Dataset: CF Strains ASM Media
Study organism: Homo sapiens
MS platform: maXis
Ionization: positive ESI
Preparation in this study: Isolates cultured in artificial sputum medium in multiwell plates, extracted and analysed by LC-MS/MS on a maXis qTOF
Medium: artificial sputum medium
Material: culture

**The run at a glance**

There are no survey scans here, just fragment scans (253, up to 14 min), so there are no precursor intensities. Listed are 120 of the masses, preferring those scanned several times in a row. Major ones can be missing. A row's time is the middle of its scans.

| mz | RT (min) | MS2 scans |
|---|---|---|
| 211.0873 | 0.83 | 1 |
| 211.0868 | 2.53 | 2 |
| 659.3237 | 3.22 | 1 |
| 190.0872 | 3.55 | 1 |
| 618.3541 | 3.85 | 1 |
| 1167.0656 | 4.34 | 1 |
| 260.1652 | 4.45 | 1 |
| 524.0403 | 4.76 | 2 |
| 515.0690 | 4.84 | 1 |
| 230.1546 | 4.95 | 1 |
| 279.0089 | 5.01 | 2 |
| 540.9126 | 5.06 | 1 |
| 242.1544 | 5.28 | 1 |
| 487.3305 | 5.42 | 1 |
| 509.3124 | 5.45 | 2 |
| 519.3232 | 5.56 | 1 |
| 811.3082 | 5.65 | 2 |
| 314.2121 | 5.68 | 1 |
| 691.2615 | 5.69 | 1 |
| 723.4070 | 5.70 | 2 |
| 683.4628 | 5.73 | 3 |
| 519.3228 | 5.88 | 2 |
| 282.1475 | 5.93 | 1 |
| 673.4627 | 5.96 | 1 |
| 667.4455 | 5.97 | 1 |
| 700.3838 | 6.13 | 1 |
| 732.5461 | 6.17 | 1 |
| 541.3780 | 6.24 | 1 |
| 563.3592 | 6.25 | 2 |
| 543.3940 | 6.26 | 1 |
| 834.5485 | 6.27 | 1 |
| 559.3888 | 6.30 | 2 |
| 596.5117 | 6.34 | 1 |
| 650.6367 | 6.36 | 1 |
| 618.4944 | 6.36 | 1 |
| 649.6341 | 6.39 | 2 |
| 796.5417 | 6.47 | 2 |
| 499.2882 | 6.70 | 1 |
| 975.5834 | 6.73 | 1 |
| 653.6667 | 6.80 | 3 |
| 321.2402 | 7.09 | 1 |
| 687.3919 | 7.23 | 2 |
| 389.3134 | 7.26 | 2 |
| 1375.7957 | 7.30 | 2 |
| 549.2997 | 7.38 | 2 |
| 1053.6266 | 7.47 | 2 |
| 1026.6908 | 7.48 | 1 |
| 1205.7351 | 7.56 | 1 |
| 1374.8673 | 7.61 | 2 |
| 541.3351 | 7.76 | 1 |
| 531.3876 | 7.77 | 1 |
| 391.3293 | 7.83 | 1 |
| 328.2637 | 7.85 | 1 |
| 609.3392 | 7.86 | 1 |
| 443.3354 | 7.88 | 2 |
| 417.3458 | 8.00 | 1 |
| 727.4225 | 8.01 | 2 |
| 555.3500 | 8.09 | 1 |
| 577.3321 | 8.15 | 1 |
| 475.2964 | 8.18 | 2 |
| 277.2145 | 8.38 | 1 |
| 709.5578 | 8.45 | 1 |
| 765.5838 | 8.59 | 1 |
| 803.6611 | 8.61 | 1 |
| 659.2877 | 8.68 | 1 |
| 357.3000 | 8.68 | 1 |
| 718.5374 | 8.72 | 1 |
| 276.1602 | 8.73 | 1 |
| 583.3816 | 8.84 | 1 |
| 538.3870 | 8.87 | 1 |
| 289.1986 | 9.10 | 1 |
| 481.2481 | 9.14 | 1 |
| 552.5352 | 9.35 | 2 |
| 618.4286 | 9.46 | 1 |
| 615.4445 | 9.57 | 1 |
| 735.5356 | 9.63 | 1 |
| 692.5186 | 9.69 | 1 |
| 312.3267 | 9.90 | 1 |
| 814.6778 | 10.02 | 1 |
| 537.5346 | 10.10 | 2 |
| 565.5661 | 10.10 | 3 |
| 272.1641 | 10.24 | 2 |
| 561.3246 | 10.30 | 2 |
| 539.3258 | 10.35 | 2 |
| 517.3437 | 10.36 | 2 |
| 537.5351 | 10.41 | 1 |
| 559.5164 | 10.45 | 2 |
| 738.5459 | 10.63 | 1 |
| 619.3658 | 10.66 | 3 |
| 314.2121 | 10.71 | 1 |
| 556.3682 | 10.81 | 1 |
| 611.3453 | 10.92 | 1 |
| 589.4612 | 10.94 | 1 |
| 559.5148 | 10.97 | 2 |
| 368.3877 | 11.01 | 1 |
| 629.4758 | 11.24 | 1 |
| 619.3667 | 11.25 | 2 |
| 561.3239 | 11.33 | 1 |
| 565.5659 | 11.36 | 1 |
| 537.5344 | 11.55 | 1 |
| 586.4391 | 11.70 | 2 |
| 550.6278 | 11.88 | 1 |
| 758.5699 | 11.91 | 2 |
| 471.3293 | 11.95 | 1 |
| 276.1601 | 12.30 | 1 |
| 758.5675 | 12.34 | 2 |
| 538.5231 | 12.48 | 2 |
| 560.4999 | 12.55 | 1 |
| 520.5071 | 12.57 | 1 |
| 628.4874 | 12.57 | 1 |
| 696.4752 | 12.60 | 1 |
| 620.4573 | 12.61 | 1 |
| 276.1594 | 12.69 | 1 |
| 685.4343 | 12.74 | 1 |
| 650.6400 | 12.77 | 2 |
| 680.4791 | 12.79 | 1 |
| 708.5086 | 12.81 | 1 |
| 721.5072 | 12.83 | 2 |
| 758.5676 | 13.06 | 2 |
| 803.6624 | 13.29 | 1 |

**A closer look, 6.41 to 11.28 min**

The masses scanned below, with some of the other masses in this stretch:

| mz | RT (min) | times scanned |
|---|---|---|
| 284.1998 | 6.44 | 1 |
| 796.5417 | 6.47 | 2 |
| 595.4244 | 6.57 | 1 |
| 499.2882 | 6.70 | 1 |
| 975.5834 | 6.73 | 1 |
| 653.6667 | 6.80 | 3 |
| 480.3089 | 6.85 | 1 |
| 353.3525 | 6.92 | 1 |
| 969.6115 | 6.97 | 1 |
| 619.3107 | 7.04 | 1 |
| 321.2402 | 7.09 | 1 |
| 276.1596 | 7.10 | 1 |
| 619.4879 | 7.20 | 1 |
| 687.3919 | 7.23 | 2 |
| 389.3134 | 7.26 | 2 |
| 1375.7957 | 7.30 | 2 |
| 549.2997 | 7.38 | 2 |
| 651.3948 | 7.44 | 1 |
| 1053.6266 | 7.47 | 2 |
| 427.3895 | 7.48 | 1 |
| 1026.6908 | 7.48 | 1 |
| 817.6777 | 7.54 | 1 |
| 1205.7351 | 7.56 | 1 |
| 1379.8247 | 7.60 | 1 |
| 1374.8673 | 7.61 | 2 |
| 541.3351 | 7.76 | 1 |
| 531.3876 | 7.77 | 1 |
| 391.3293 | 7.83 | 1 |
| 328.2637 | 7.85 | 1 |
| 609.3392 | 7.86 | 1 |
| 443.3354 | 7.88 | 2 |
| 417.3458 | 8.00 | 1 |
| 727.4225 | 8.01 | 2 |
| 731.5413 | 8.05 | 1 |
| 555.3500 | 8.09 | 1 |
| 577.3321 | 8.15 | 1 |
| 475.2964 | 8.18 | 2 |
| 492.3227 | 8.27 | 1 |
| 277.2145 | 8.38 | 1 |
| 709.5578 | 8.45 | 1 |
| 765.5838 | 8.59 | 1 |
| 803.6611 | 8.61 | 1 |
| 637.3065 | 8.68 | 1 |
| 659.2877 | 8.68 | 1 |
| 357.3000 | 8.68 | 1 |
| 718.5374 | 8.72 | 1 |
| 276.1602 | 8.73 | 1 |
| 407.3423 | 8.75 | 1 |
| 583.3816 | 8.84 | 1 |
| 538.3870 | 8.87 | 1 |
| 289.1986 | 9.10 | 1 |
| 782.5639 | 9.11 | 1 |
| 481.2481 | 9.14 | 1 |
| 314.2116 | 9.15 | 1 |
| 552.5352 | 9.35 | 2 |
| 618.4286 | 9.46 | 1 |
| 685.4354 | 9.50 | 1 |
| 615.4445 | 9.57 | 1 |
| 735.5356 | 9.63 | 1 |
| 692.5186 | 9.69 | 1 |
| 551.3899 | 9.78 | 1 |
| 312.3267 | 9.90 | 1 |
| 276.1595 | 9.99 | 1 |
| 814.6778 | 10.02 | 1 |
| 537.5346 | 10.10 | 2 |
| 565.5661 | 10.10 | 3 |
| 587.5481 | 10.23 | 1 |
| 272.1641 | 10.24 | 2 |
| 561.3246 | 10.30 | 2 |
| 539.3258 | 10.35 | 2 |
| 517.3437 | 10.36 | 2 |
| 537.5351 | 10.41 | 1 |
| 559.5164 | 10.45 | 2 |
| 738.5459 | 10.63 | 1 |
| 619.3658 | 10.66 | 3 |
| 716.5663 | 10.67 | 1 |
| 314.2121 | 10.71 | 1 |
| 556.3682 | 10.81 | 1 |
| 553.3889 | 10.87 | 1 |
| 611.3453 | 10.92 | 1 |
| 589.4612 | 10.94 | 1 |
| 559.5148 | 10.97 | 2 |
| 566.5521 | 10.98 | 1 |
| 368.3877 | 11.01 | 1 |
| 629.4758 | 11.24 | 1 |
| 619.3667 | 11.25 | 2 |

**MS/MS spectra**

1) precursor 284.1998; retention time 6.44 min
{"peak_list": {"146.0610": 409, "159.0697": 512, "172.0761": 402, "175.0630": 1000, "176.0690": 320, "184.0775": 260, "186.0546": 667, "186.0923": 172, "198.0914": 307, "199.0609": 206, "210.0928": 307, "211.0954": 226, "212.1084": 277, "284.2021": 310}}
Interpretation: The ion is C19H26NO+. This scan alone may not settle the call. Much of the strong signal is not assigned to this ion.

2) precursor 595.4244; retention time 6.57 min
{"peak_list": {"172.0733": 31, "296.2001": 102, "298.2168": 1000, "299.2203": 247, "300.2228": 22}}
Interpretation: Assigned ions: 298.2168 C20H28NO+, 296.2001 C20H26NO+. Best ion formula, uncertain: C40H55N2O2+. Class: Quinolines and derivatives.

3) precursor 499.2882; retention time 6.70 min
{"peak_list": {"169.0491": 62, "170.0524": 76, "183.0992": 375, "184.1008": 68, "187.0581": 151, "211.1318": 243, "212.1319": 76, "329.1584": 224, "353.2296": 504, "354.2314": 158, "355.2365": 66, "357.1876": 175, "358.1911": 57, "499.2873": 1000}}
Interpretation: Neutral losses: C6H10O4 to 353.2296. [M+Na]+ of C24H44O9; a weak lead is CCCCCCCC(CC(=O)O)OC(=O)CC(CCCCC)OC1OC(C)C(O)C(O)C1O or something close to it. Class: Fatty Acyls.
Candidates for C24H44O9 [M+Na]+, with the chance of each:
CCCCCCCC(CC(=O)O)OC(=O)CC(CCCCC)OC1OC(C)C(O)C(O)C1O, p=14%
CCCCCCCC(CC(=O)OC(CCCCC)CC(=O)O)OC1OC(C)C(O)C(O)C1O (in silico), p=5%
other, p=81%

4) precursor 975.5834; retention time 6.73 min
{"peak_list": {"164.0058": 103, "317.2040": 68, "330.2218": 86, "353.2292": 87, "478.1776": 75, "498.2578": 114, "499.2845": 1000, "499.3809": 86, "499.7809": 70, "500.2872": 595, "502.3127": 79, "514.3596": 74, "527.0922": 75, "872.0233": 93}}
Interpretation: Appears at about the same time as scan 3, and together they fit one molecule, C24H44O9, as [M+Na]+ there and [2M+Na]+ here. [2M+Na]+ of C24H44O9; a weak lead is CCCCCCCC(CC(=O)O)OC(=O)CC(CCCCC)OC1OC(C)C(O)C(O)C1O or something close to it. Class: Fatty Acyls. Another ion of the same compound would help confirm this.

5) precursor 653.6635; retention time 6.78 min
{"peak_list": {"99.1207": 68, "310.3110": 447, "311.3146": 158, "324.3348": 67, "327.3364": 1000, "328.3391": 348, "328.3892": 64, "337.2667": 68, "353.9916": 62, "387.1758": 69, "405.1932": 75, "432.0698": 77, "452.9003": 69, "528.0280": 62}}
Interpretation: Best ion formula, uncertain: C40H85N4O2+. This scan alone may not settle the call.

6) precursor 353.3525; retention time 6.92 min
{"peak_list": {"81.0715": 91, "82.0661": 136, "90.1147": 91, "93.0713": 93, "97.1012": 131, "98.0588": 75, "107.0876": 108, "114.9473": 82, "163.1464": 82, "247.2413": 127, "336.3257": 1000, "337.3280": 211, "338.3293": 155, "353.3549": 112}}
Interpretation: Neutral losses: NH3 to 336.3257. Ion C22H45N2O+, likely [M+H]+ of C22H44N2O; structure open. Class: Fatty Acyls.

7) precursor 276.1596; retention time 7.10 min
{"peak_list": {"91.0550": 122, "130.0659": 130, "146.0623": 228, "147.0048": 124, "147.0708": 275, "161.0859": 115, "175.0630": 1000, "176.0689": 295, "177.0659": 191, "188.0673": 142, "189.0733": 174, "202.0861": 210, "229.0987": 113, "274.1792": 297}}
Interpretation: Fragment formulas: 202.0861 C12H12NO2+, 130.0659 C9H8N+. Ion C16H22NO3+, likely [M+H]+ of C16H21NO3; structure open.

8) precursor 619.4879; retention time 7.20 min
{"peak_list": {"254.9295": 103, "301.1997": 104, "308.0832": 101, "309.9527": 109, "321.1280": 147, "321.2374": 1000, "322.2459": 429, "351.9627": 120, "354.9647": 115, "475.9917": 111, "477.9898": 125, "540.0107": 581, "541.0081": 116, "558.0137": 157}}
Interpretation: Best ion formula, uncertain: C36H68NaO6+. This scan alone may not settle the call.

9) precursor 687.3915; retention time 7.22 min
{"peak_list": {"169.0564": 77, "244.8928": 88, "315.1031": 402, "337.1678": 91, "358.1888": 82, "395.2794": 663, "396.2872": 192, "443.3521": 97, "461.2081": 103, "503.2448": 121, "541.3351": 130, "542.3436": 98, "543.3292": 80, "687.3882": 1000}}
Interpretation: Neutral losses: C6H10O4 to 541.3351. Best ion formula, uncertain: C33H60NaO13+.

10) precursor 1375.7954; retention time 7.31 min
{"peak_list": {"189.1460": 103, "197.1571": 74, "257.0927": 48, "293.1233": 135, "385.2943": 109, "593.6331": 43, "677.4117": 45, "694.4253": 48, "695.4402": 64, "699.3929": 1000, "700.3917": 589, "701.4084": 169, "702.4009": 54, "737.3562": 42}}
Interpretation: The ion is C68H120NaO26+. Another ion of the same compound would help confirm this. Much of the strong signal is not assigned to this ion.

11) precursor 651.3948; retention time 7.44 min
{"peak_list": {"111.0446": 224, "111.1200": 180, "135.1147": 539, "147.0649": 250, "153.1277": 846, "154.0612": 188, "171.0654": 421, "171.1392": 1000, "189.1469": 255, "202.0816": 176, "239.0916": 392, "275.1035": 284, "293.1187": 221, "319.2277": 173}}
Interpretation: Peaks explained: 239.0916 C12H15O5+, 171.1392 C10H19O2+, 171.0654 C8H11O4+, 153.1277 C10H17O+. Best ion formula, uncertain: C32H59O13+.

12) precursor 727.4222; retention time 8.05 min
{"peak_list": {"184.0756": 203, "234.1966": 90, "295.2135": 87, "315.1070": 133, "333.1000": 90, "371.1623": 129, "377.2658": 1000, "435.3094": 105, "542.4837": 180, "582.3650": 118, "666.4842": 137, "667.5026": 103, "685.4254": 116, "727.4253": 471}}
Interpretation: No formula scored well. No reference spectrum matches.

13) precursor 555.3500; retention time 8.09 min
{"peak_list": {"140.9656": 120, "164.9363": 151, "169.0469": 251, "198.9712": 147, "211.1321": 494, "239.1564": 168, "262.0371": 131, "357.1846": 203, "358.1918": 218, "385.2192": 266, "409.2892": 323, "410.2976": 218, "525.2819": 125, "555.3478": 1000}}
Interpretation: Neutral losses: C6H10O4 to 409.2892. The ion is C28H52NaO9+. This scan alone may not settle the call.

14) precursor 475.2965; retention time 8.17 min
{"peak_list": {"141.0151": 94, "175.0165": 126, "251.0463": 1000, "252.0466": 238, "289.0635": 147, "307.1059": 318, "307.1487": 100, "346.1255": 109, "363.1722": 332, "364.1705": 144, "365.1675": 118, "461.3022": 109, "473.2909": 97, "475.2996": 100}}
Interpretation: Best ion formula, uncertain: C28H44O4P+. Class: Organic phosphoric acids and derivatives.
Candidates for C28H43O4P [M+H]+, with the chance of each:
CC(C)(C)CC(C)(C)c1ccc(OP(=O)(O)Oc2ccc(C(C)(C)CC(C)(C)C)cc2)cc1, p=29%
bis(4-tert-butylphenyl) 2-ethylhexyl phosphate, CCCCC(CC)COP(=O)(Oc1ccc(C(C)(C)C)cc1)Oc1ccc(C(C)(C)C)cc1, p=8%
bis(4-octylphenyl) hydrogen phosphate, CCCCCCCCc1ccc(OP(=O)(O)Oc2ccc(CCCCCCCC)cc2)cc1, p=6%
hexadecyl diphenyl phosphate, CCCCCCCCCCCCCCCCOP(=O)(Oc1ccccc1)Oc1ccccc1, p=6%
2-hexyldecyl diphenyl phosphate, CCCCCCCCC(CCCCCC)COP(=O)(Oc1ccccc1)Oc1ccccc1, p=5%
other, p=46%

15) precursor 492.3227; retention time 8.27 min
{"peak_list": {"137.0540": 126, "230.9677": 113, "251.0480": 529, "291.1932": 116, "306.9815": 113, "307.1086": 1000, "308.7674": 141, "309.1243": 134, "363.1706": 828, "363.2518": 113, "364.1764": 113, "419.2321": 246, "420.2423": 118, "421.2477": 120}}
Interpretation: Best ion formula, uncertain: C30H42N3O3+.

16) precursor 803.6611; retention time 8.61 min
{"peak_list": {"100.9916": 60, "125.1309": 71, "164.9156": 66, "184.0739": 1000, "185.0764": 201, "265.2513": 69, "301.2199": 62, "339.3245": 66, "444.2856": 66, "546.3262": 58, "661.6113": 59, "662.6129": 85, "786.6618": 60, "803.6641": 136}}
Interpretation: Best ion formula, uncertain: C45H92N2O7P+.

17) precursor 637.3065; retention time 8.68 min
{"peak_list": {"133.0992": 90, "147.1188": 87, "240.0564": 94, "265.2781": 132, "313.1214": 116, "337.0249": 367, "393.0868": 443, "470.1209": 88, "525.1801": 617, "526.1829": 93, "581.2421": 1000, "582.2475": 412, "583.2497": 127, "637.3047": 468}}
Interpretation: Neutral losses: C4H8 to 581.2421. No formula scored well. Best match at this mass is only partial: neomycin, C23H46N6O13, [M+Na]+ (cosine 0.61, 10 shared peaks).

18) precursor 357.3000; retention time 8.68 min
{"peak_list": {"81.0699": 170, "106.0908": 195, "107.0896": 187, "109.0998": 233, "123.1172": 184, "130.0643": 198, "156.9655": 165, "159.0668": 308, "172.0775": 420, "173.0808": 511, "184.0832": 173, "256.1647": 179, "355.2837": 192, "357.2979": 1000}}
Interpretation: Best ion formula, uncertain: C21H41O4+.

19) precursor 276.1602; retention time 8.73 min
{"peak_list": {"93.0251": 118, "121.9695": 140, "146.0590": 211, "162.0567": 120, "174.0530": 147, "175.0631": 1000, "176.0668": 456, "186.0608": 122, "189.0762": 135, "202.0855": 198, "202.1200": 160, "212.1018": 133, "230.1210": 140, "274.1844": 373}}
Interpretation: Ion C16H22NO3+, likely [M+H]+ of C16H21NO3; structure open. Much of the strong signal is not assigned to this ion.

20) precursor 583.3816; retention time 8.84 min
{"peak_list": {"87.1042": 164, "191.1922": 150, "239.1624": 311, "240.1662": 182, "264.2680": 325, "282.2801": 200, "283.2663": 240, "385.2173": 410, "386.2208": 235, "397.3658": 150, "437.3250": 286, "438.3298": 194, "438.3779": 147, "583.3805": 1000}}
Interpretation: Neutral losses: C6H10O4 to 437.3250. No formula scored well. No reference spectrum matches.

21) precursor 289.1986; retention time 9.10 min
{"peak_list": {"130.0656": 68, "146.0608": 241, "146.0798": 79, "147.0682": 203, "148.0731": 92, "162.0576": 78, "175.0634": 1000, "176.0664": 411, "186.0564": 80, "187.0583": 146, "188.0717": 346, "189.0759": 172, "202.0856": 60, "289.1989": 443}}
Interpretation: Best ion formula, uncertain: C18H26NO2+. The selected precursor is its M+1 isotope peak.

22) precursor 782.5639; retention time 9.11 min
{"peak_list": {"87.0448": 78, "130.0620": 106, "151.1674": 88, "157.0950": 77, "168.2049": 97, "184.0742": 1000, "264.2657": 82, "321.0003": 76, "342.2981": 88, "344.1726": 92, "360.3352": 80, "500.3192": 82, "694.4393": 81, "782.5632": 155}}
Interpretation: A weak lead: PC 36:4, C44H80NO8P, [M+H]+. This scan alone may not settle the call.

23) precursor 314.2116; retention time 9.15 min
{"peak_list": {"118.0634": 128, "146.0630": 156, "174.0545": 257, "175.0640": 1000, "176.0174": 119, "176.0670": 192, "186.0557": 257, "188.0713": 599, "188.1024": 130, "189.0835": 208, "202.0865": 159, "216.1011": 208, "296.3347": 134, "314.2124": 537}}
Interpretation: Ion C20H28NO2+, likely [M+H]+ of C20H27NO2; structure open. Class: Quinolines and derivatives.
Candidates for C20H27NO2 [M+H]+, with the chance of each:
1-hydroxy-2-[(Z)-undec-4-enyl]quinolin-4-one, CCCCCCC=CCCCc1cc(=O)c2ccccc2n1O, p=13%
other, p=87%

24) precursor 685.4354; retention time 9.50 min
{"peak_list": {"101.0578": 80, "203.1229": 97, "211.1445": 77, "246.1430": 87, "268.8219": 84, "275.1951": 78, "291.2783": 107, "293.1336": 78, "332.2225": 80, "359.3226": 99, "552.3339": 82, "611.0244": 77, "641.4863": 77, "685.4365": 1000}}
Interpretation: The ion is C42H63NaO4P+. Another ion of the same compound would help confirm this.

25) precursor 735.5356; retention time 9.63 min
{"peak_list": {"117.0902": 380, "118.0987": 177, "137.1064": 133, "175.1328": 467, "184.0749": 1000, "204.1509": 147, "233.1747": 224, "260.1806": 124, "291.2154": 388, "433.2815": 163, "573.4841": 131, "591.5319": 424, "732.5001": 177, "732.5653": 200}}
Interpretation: Neutral losses: C6H10O5 to 573.4841. Fragments with one fitting formula: 118.0987 C4H12N3O+. No formula scored well. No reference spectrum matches.

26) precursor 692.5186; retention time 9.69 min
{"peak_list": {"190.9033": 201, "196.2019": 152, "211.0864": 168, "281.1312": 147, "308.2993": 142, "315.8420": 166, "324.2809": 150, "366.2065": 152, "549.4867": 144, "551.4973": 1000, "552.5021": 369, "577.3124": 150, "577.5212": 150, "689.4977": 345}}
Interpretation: Neutral losses: C2H8NO4P to 551.4973. The ion is C37H75NO8P+. This scan alone may not settle the call.

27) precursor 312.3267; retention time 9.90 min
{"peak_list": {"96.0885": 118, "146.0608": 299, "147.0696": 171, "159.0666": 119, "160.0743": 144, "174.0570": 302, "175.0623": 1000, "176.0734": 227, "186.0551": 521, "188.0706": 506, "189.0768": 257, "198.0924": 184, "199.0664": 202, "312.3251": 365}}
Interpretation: Best ion formula, uncertain: C20H42NO+. This scan alone may not settle the call. Much of the strong signal is not assigned to this ion.

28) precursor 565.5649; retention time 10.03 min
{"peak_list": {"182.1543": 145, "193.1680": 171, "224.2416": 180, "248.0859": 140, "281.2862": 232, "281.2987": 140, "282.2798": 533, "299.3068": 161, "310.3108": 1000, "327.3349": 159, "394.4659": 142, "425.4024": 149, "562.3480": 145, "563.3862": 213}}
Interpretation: The ion is C36H73N2O2+. This scan alone may not settle the call.

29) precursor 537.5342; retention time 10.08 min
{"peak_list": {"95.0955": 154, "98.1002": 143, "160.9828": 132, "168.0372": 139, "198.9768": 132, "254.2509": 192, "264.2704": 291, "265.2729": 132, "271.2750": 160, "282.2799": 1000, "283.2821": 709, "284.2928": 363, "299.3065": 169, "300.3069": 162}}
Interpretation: Best ion formula, uncertain: C34H69N2O2+. This scan alone may not settle the call. Much of the strong signal is not assigned to this ion.

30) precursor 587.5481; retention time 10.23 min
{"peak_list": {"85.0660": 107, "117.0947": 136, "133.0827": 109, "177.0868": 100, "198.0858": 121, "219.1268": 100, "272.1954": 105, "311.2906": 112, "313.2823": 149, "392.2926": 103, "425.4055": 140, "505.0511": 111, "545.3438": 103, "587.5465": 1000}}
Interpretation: Best ion formula, uncertain: C36H72N2NaO2+. Another ion of the same compound would help confirm this.

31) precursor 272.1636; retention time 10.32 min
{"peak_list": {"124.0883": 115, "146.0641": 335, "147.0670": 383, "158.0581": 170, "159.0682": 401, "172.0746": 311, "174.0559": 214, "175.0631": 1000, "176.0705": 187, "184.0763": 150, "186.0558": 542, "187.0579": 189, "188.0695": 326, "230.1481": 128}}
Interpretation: Best ion formula, uncertain: C17H22NO2+.

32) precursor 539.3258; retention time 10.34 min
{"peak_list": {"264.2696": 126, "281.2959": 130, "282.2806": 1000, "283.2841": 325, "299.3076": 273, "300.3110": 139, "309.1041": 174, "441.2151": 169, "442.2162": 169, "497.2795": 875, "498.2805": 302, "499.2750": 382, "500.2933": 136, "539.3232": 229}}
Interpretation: Neutral losses: C3H6 to 497.2795. Best ion formula, uncertain: C31H49NaO4P+. Another ion of the same compound would help confirm this. Much of the strong signal is not assigned to this ion.

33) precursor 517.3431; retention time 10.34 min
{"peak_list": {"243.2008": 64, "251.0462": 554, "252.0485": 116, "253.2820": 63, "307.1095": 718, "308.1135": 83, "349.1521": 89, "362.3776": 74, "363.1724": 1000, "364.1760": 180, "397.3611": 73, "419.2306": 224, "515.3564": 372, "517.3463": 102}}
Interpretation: Best ion formula, uncertain: C31H50O4P+. Another ion of the same compound would help confirm this.

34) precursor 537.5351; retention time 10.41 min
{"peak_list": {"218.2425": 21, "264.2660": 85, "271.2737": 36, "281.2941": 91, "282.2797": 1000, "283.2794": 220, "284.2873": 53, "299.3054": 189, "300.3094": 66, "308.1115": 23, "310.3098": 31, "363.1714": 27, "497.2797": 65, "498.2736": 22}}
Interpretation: [M+H]+ of C34H68N2O2; a weak lead is N-[2-(hexadecanoylamino)ethyl]hexadecanamide, CCCCCCCCCCCCCCCC(=O)NCCNC(=O)CCCCCCCCCCCCCCC or something close to it. This scan alone may not settle the call.

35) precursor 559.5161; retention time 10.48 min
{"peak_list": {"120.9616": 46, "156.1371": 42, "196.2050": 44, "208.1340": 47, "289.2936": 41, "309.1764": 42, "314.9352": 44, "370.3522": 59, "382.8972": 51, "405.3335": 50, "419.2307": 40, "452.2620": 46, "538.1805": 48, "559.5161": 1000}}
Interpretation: Elutes with scan 34, and together they fit one molecule, C34H68N2O2, as [M+H]+ there and [M+Na]+ here. That would make the ion C34H68N2NaO2+.

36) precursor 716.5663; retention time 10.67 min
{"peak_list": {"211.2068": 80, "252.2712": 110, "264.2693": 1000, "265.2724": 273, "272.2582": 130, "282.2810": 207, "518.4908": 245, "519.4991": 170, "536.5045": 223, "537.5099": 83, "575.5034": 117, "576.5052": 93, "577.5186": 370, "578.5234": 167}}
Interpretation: Neutral losses: C6H12O6 to 536.5045. Ion C40H78NO9+, likely [M+H]+ of C40H77NO9; structure open. Class: Sphingolipids.

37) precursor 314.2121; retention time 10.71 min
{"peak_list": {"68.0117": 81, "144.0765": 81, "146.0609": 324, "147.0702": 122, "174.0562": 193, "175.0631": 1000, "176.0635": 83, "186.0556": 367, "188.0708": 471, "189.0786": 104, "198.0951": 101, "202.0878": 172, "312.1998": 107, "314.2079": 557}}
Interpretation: Reads as metal adduct ion.

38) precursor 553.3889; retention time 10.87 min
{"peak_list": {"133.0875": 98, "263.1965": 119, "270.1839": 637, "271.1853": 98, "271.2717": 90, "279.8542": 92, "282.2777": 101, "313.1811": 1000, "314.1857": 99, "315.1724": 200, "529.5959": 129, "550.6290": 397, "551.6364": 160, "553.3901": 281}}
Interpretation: [M+Na]+ of C33H54O5; a weak lead is vitamin e succinate, Cc1c(C)c2c(c(C)c1OC(=O)CCC(=O)O)CCC(C)(CCCC(C)CCCC(C)CCCC(C)C)O2 or something close to it. This scan alone may not settle the call.

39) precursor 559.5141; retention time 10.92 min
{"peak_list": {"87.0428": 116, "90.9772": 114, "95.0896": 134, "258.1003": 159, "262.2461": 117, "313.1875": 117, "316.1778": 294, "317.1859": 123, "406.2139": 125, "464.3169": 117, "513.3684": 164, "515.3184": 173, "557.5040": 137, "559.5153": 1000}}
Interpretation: Best ion formula, uncertain: C34H68N2NaO2+. Another ion of the same compound would help confirm this. Much of the strong signal is not assigned to this ion.

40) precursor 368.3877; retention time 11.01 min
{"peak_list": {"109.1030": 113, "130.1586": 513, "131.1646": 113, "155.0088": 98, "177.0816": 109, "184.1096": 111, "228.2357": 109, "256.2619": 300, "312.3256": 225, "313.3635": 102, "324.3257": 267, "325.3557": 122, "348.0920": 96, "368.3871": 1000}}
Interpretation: Neutral losses: C4H8 to 312.3256. Best ion formula, uncertain: C24H50NO+.

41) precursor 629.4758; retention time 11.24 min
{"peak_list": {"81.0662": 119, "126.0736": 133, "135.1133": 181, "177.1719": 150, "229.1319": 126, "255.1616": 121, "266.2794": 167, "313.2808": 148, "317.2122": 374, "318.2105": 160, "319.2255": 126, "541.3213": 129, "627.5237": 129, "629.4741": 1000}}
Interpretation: Best ion formula, uncertain: C37H66NaO6+.

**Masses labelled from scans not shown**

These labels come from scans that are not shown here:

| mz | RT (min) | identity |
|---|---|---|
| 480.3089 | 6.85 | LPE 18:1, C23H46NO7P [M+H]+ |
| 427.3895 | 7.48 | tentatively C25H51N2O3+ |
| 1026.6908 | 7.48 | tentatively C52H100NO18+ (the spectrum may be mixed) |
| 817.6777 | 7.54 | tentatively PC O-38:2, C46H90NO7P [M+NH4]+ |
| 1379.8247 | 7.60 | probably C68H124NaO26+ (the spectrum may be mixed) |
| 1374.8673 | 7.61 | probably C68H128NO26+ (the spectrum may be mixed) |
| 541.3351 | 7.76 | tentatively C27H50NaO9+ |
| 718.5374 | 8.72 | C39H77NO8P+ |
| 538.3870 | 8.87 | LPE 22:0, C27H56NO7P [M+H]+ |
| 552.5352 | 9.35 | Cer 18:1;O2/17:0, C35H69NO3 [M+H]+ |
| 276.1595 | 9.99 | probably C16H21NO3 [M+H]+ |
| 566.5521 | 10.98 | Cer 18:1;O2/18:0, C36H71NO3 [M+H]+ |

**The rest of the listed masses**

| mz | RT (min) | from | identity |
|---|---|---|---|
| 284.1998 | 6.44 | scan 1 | probably C19H26NO+ (the spectrum may be mixed) |
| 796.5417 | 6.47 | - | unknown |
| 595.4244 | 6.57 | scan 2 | tentatively C40H55N2O2+ |
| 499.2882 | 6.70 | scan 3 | tentatively CCCCCCCC(CC(=O)O)OC(=O)CC(CCCCC)OC1OC(C)C(O)C(O)C1O or an isomer, C24H44O9 [M+Na]+ |
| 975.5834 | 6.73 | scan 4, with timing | probably [2M+Na]+ of the molecule that gives 499.2882 (C24H44O9) |
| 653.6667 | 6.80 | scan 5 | tentatively C40H85N4O2+ |
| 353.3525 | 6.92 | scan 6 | probably C22H44N2O [M+H]+ |
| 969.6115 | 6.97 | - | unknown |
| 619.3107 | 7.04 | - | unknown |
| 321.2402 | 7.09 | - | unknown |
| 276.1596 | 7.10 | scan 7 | probably C16H21NO3 [M+H]+ |
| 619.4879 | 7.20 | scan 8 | tentatively C36H68NaO6+ |
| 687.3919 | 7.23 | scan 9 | tentatively C33H60NaO13+ |
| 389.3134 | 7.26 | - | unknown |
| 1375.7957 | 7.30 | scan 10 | probably C68H120NaO26+ (the spectrum may be mixed) |
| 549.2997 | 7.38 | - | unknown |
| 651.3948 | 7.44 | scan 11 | tentatively C32H59O13+ |
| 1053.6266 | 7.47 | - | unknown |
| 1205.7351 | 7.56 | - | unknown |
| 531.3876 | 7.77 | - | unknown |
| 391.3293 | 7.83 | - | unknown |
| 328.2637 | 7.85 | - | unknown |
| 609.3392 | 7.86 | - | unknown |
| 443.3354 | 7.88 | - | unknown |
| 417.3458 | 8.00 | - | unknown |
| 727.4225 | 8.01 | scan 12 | unknown |
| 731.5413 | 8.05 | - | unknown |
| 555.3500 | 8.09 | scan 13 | probably C28H52NaO9+ |
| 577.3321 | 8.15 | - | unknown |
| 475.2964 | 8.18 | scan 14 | tentatively C28H44O4P+ |
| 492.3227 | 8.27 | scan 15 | tentatively C30H42N3O3+ |
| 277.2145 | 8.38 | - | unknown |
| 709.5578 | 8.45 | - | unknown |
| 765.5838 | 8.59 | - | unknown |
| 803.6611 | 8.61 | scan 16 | tentatively C45H92N2O7P+ |
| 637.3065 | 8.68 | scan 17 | unknown |
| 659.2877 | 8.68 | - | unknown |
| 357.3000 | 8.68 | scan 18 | tentatively C21H41O4+ |
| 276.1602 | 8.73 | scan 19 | probably C16H21NO3 [M+H]+ (the spectrum may be mixed) |
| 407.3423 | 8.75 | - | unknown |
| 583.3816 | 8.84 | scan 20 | unknown |
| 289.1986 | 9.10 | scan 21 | perhaps an isotope peak of C18H26NO2+ |
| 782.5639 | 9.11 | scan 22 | tentatively PC 36:4, C44H80NO8P [M+H]+ |
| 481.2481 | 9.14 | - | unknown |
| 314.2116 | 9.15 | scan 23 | probably C20H27NO2 [M+H]+ |
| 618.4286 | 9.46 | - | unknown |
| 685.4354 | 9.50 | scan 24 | probably C42H63NaO4P+ |
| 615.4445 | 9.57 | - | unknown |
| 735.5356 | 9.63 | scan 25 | unknown |
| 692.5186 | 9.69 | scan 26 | probably C37H75NO8P+ |
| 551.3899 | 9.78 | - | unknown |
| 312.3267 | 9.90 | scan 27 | tentatively C20H42NO+ (the spectrum may be mixed) |
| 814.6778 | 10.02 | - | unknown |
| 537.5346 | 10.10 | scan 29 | tentatively C34H69N2O2+ (the spectrum may be mixed) |
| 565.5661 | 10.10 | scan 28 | probably C36H73N2O2+ |
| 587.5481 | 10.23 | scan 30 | tentatively C36H72N2NaO2+ |
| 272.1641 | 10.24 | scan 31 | tentatively C17H22NO2+ |
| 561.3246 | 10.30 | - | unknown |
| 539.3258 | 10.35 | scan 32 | tentatively C31H49NaO4P+ (the spectrum may be mixed) |
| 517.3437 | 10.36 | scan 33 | tentatively C31H50O4P+ |
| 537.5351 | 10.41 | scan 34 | tentatively N-[2-(hexadecanoylamino)ethyl]hexadecanamide or an isomer, C34H68N2O2 [M+H]+, usually a lab contaminant |
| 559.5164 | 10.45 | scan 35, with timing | probably [M+Na]+ of the molecule that gives 537.5351 (tentatively N-[2-(hexadecanoylamino)ethyl]hexadecanamide or an isomer), usually a lab contaminant |
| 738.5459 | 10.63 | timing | probably [M+Na]+ of the molecule that gives 716.5663 (C40H77NO9) |
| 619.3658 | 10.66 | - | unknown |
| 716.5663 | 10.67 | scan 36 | probably C40H77NO9 [M+H]+ |
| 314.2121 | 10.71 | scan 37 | probably a metal adduct ion |
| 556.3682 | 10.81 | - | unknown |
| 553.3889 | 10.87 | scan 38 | tentatively vitamin e succinate or an isomer, C33H54O5 [M+Na]+ |
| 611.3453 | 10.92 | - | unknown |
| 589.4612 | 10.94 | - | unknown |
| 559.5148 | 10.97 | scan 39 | tentatively C34H68N2NaO2+ (the spectrum may be mixed) |
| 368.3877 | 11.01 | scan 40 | tentatively C24H50NO+ |
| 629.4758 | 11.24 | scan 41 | tentatively C37H66NaO6+ |
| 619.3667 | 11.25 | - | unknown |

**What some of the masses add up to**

- At 6.70 min, 2 masses probably come from one molecule, tentatively CCCCCCCC(CC(=O)O)OC(=O)CC(CCCCC)OC1OC(C)C(O)C(O)C1O or an isomer (C24H44O9): 499.2882 [M+Na]+ and 975.5834 [2M+Na]+.
- At 10.41 min, 2 masses probably come from one molecule, tentatively N-[2-(hexadecanoylamino)ethyl]hexadecanamide or an isomer (C34H68N2O2), usually a lab contaminant: 537.5351 [M+H]+ and 559.5164 [M+Na]+.
- At 10.67 min, 2 masses probably come from one molecule, C40H77NO9: 716.5663 [M+H]+ and 738.5459 [M+Na]+.